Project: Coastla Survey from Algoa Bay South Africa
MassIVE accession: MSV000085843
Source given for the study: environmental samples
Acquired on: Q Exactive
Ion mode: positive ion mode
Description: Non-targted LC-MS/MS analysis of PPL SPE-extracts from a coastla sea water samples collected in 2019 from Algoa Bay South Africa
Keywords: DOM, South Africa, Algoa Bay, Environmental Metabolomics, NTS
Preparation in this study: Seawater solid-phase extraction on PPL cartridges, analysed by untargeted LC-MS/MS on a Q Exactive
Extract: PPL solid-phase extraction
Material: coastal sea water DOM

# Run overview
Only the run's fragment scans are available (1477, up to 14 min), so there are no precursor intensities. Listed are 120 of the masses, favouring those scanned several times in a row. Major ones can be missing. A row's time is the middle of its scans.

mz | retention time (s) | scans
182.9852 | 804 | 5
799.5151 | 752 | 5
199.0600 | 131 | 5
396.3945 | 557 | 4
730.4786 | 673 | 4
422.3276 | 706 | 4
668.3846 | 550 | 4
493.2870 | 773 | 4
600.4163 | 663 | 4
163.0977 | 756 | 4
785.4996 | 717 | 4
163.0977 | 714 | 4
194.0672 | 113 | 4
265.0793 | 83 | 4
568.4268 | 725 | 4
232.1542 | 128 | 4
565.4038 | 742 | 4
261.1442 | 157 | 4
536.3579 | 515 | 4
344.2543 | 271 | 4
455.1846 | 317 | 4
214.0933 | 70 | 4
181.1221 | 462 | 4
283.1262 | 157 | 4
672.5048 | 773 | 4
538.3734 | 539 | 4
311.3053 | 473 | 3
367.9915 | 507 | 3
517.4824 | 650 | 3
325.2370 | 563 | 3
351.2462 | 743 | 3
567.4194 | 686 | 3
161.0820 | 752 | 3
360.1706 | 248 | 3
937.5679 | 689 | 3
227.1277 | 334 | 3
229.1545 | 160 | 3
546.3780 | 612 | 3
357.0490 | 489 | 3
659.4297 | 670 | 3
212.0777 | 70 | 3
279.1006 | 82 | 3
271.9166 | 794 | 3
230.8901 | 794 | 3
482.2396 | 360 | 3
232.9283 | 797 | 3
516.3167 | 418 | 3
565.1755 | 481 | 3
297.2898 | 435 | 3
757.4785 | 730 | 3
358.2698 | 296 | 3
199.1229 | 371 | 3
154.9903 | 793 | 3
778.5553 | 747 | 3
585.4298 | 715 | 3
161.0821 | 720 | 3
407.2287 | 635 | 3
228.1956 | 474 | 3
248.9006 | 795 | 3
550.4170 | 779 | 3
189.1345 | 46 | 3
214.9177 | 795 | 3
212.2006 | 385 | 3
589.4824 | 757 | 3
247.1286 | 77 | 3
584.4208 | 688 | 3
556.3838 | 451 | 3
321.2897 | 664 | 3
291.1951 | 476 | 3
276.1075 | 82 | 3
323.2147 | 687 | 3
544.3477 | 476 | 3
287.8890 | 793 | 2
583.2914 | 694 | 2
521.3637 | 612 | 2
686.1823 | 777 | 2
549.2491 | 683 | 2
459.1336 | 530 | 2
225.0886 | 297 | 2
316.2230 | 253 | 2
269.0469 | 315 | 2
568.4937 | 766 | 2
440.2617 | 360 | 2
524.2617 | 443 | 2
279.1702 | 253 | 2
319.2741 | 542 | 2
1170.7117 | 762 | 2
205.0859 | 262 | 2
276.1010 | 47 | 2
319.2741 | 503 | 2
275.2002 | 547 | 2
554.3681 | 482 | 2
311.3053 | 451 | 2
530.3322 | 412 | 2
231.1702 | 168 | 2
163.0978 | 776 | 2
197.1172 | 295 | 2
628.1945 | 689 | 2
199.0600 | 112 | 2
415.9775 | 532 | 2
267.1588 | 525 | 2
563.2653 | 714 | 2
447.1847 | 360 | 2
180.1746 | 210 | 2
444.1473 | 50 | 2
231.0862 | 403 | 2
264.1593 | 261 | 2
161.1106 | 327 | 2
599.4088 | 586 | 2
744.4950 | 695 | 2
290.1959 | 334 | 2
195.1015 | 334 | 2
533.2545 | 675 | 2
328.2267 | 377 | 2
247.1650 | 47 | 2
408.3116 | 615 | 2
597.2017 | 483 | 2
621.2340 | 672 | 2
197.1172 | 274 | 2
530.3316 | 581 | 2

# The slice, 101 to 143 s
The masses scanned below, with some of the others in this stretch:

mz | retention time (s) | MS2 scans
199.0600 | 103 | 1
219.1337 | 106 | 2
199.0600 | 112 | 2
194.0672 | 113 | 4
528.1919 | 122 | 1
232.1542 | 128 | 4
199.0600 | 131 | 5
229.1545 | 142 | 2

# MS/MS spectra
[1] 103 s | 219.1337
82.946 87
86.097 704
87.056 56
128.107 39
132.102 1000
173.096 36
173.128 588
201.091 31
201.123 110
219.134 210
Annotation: Level 3: C9H18N2O4 | [M+H]+ | Serylleucine or isomer | CC(C)CC(NC(=O)C(N)CO)C(=O)O. Compound class: Organic acids and derivatives / Carboxylic acids and derivatives.
Peaks:
  86.097: C5H12N+
  87.056: C3H7N2O+
  132.102: C6H14NO2+ (loss of C3H5NO2)
  173.128: C8H17N2O2+ (loss of CH2O2)
  201.123: C9H17N2O3+ (loss of H2O)
  219.134: C9H19N2O4+ precursor

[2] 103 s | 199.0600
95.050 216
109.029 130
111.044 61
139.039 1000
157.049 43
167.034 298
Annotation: Likely formula C9H10O5 ([M+H]+, ion C9H11O5+). (p = 0.87).
Peaks:
  95.050: C6H7O+
  109.029: C6H5O2+ (loss of C3H6O3)
  111.044: C6H7O2+ (loss of C3H4O3)
  139.039: C7H7O3+ (loss of C2H4O2)
  157.049: C7H9O4+ (loss of C2H2O)
  167.034: C8H7O4+ (loss of CH4O)

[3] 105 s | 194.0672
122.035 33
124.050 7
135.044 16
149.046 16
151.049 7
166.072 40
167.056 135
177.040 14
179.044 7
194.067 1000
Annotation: Likely formula C7H7N5O2 ([M+H]+, ion C7H8N5O2+). (p = 1.00). Likely class: Pteridines and derivatives.
Peaks:
  122.035: C5H4N3O+ (loss of C2H4N2O)
  124.050: C5H6N3O+ (loss of C2H2N2O)
  135.044: C6H5N3O+•
  149.046: C6H5N4O+ (loss of CH3NO)
  166.072: C6H8N5O+ (loss of CO)
  167.056: C6H7N4O2+ (loss of HCN)
  194.067: C7H8N5O2+ precursor
Candidates for C7H7N5O2 [M+H]+, with the chance of each:
  43% 6-(hydroxymethyl)-2-imino-1H-pteridin-4-ol, N=c1nc(O)c2nc(CO)cnc2[nH]1
  8% 2-amino-3-methyl-5H-pteridine-4,6-dione, Cn1c(N)nc2ncc(=O)[nH]c2c1=O
  5% 2-amino-7-methyl-3,5-dihydropteridine-4,6-dione, Cc1nc2[nH]c(=N)nc(O)c2[nH]c1=O
  3% 2-amino-3-methyl-8H-pteridine-4,7-dione, Cn1c(N)nc2[nH]c(=O)cnc2c1=O
  41% something else

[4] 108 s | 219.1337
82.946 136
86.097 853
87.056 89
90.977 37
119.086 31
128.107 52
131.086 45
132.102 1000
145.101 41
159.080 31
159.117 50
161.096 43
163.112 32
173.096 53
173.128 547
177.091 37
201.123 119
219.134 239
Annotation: Tentatively Serylleucine, CC(C)CC(NC(=O)C(N)CO)C(=O)O or a related isomer (C9H18N2O4, [M+H]+). (p = 0.69). Likely class: Carboxylic acids and derivatives.
Peaks:
  86.097: C5H12N+
  87.056: C3H7N2O+
  128.107: C7H14NO+ (loss of C2H5NO3)
  132.102: C6H14NO2+ (loss of C3H5NO2)
  173.128: C8H17N2O2+ (loss of CH2O2)
  201.123: C9H17N2O3+ (loss of H2O)
  219.134: C9H19N2O4+ precursor

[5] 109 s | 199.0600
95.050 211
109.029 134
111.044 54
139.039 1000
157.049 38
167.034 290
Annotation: Likely formula C9H10O5 ([M+H]+, ion C9H11O5+). (p = 0.88).
Peaks:
  95.050: C6H7O+
  109.029: C6H5O2+ (loss of C3H6O3)
  111.044: C6H7O2+ (loss of C3H4O3)
  139.039: C7H7O3+ (loss of C2H4O2)
  167.034: C8H7O4+ (loss of CH4O)

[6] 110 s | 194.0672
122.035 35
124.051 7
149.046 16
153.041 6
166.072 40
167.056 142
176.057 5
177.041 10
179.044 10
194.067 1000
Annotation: Likely formula C7H7N5O2 ([M+H]+, ion C7H8N5O2+). (p = 1.00). Likely class: Pteridines and derivatives.
Peaks:
  122.035: C5H4N3O+ (loss of C2H4N2O)
  124.051: C5H6N3O+ (loss of C2H2N2O)
  149.046: C6H5N4O+ (loss of CH3NO)
  166.072: C6H8N5O+ (loss of CO)
  167.056: C6H7N4O2+ (loss of HCN)
  177.041: C7H5N4O2+ (loss of NH3)
  194.067: C7H8N5O2+ precursor
Candidates for C7H7N5O2 [M+H]+, with the chance of each:
  43% 6-(hydroxymethyl)-2-imino-1H-pteridin-4-ol, N=c1nc(O)c2nc(CO)cnc2[nH]1
  8% 2-amino-3-methyl-5H-pteridine-4,6-dione, Cn1c(N)nc2ncc(=O)[nH]c2c1=O
  5% 2-amino-7-methyl-3,5-dihydropteridine-4,6-dione, Cc1nc2[nH]c(=N)nc(O)c2[nH]c1=O
  3% 2-amino-3-methyl-8H-pteridine-4,7-dione, Cn1c(N)nc2[nH]c(=O)cnc2c1=O
  41% something else

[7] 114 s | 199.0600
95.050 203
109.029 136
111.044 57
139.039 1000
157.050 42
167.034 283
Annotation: Likely formula C9H10O5 ([M+H]+, ion C9H11O5+). (p = 0.88).
Peaks:
  95.050: C6H7O+
  109.029: C6H5O2+ (loss of C3H6O3)
  111.044: C6H7O2+ (loss of C3H4O3)
  139.039: C7H7O3+ (loss of C2H4O2)
  157.050: C7H9O4+ (loss of C2H2O)
  167.034: C8H7O4+ (loss of CH4O)

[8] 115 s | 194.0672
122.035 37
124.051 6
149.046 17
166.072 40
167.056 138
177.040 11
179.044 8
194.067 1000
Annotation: Likely formula C7H7N5O2 ([M+H]+, ion C7H8N5O2+). (p = 1.00). Likely class: Pteridines and derivatives.
Peaks:
  122.035: C5H4N3O+ (loss of C2H4N2O)
  124.051: C5H6N3O+ (loss of C2H2N2O)
  149.046: C6H5N4O+ (loss of CH3NO)
  166.072: C6H8N5O+ (loss of CO)
  167.056: C6H7N4O2+ (loss of HCN)
  177.040: C7H5N4O2+ (loss of NH3)
  194.067: C7H8N5O2+ precursor
Candidates for C7H7N5O2 [M+H]+, with the chance of each:
  43% 6-(hydroxymethyl)-2-imino-1H-pteridin-4-ol, N=c1nc(O)c2nc(CO)cnc2[nH]1
  8% 2-amino-3-methyl-5H-pteridine-4,6-dione, Cn1c(N)nc2ncc(=O)[nH]c2c1=O
  5% 2-amino-7-methyl-3,5-dihydropteridine-4,6-dione, Cc1nc2[nH]c(=N)nc(O)c2[nH]c1=O
  3% 2-amino-3-methyl-8H-pteridine-4,7-dione, Cn1c(N)nc2[nH]c(=O)cnc2c1=O
  41% something else

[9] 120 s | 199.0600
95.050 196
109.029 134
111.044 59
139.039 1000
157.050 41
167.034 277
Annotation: Likely formula C9H10O5 ([M+H]+, ion C9H11O5+). (p = 0.88).
Peaks:
  95.050: C6H7O+
  109.029: C6H5O2+ (loss of C3H6O3)
  111.044: C6H7O2+ (loss of C3H4O3)
  139.039: C7H7O3+ (loss of C2H4O2)
  157.050: C7H9O4+ (loss of C2H2O)
  167.034: C8H7O4+ (loss of CH4O)

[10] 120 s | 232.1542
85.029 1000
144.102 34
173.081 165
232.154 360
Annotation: Ion formula C11H22NO4+; adduct and structure open. (p = 1.00).
Peaks:
  85.029: C4H5O2+
  173.081: C8H13O4+ (loss of C3H9N)
  232.154: C11H22NO4+ precursor

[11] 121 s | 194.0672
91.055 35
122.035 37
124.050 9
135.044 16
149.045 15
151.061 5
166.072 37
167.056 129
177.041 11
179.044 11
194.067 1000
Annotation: Likely formula C7H7N5O2 ([M+H]+, ion C7H8N5O2+). (p = 0.98). Likely class: Pteridines and derivatives.
Peaks:
  122.035: C5H4N3O+ (loss of C2H4N2O)
  124.050: C5H6N3O+ (loss of C2H2N2O)
  149.045: C6H5N4O+ (loss of CH3NO)
  166.072: C6H8N5O+ (loss of CO)
  167.056: C6H7N4O2+ (loss of HCN)
  177.041: C7H5N4O2+ (loss of NH3)
  194.067: C7H8N5O2+ precursor
Candidates for C7H7N5O2 [M+H]+, with the chance of each:
  43% 6-(hydroxymethyl)-2-imino-1H-pteridin-4-ol, N=c1nc(O)c2nc(CO)cnc2[nH]1
  8% 2-amino-3-methyl-5H-pteridine-4,6-dione, Cn1c(N)nc2ncc(=O)[nH]c2c1=O
  5% 2-amino-7-methyl-3,5-dihydropteridine-4,6-dione, Cc1nc2[nH]c(=N)nc(O)c2[nH]c1=O
  3% 2-amino-3-methyl-8H-pteridine-4,7-dione, Cn1c(N)nc2[nH]c(=O)cnc2c1=O
  41% something else

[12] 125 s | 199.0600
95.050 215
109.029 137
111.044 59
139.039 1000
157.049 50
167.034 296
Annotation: Likely formula C9H10O5 ([M+H]+, ion C9H11O5+). (p = 0.88).
Peaks:
  95.050: C6H7O+
  109.029: C6H5O2+ (loss of C3H6O3)
  111.044: C6H7O2+ (loss of C3H4O3)
  139.039: C7H7O3+ (loss of C2H4O2)
  157.049: C7H9O4+ (loss of C2H2O)
  167.034: C8H7O4+ (loss of CH4O)

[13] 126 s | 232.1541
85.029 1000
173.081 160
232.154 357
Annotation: Ion formula C11H22NO4+; adduct and structure open. (p = 1.00).
Peaks:
  85.029: C4H5O2+
  173.081: C8H13O4+ (loss of C3H9N)
  232.154: C11H22NO4+ precursor

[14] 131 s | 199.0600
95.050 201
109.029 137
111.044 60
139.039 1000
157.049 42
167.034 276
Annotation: Likely formula C9H10O5 ([M+H]+, ion C9H11O5+). (p = 0.88).
Peaks:
  95.050: C6H7O+
  109.029: C6H5O2+ (loss of C3H6O3)
  111.044: C6H7O2+ (loss of C3H4O3)
  139.039: C7H7O3+ (loss of C2H4O2)
  157.049: C7H9O4+ (loss of C2H2O)
  167.034: C8H7O4+ (loss of CH4O)

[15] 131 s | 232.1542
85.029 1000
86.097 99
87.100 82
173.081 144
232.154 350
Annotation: Level 3: CAR 4:0 | C11H21NO4 | [M+H]+. Branching and the place of the chain on the backbone are not determined.
Peaks:
  85.029: C4H5O2+
  86.097: C5H12N+
  173.081: C8H13O4+ (loss of C3H9N)
  232.154: C11H22NO4+ precursor

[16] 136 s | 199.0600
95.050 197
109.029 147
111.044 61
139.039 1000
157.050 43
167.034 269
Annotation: Likely formula C9H10O5 ([M+H]+, ion C9H11O5+). (p = 0.88).
Peaks:
  95.050: C6H7O+
  109.029: C6H5O2+ (loss of C3H6O3)
  111.044: C6H7O2+ (loss of C3H4O3)
  139.039: C7H7O3+ (loss of C2H4O2)
  157.050: C7H9O4+ (loss of C2H2O)
  167.034: C8H7O4+ (loss of CH4O)

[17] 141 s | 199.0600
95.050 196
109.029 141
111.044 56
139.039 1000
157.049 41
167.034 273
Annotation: Likely formula C9H10O5 ([M+H]+, ion C9H11O5+). (p = 0.88).
Peaks:
  95.050: C6H7O+
  109.029: C6H5O2+ (loss of C3H6O3)
  111.044: C6H7O2+ (loss of C3H4O3)
  139.039: C7H7O3+ (loss of C2H4O2)
  157.049: C7H9O4+ (loss of C2H2O)
  167.034: C8H7O4+ (loss of CH4O)

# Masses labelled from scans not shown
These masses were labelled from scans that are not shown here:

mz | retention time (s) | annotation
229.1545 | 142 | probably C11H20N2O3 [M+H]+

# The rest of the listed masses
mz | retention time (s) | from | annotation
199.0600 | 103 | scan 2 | probably C9H10O5 [M+H]+
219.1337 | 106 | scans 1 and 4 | tentatively Serylleucine or an isomer, C9H18N2O4 [M+H]+
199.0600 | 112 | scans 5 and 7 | probably C9H10O5 [M+H]+
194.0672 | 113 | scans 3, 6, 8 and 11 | probably C7H7N5O2 [M+H]+
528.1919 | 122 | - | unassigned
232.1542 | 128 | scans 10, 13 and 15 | CAR 4:0, C11H21NO4 [M+H]+
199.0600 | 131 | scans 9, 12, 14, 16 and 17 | probably C9H10O5 [M+H]+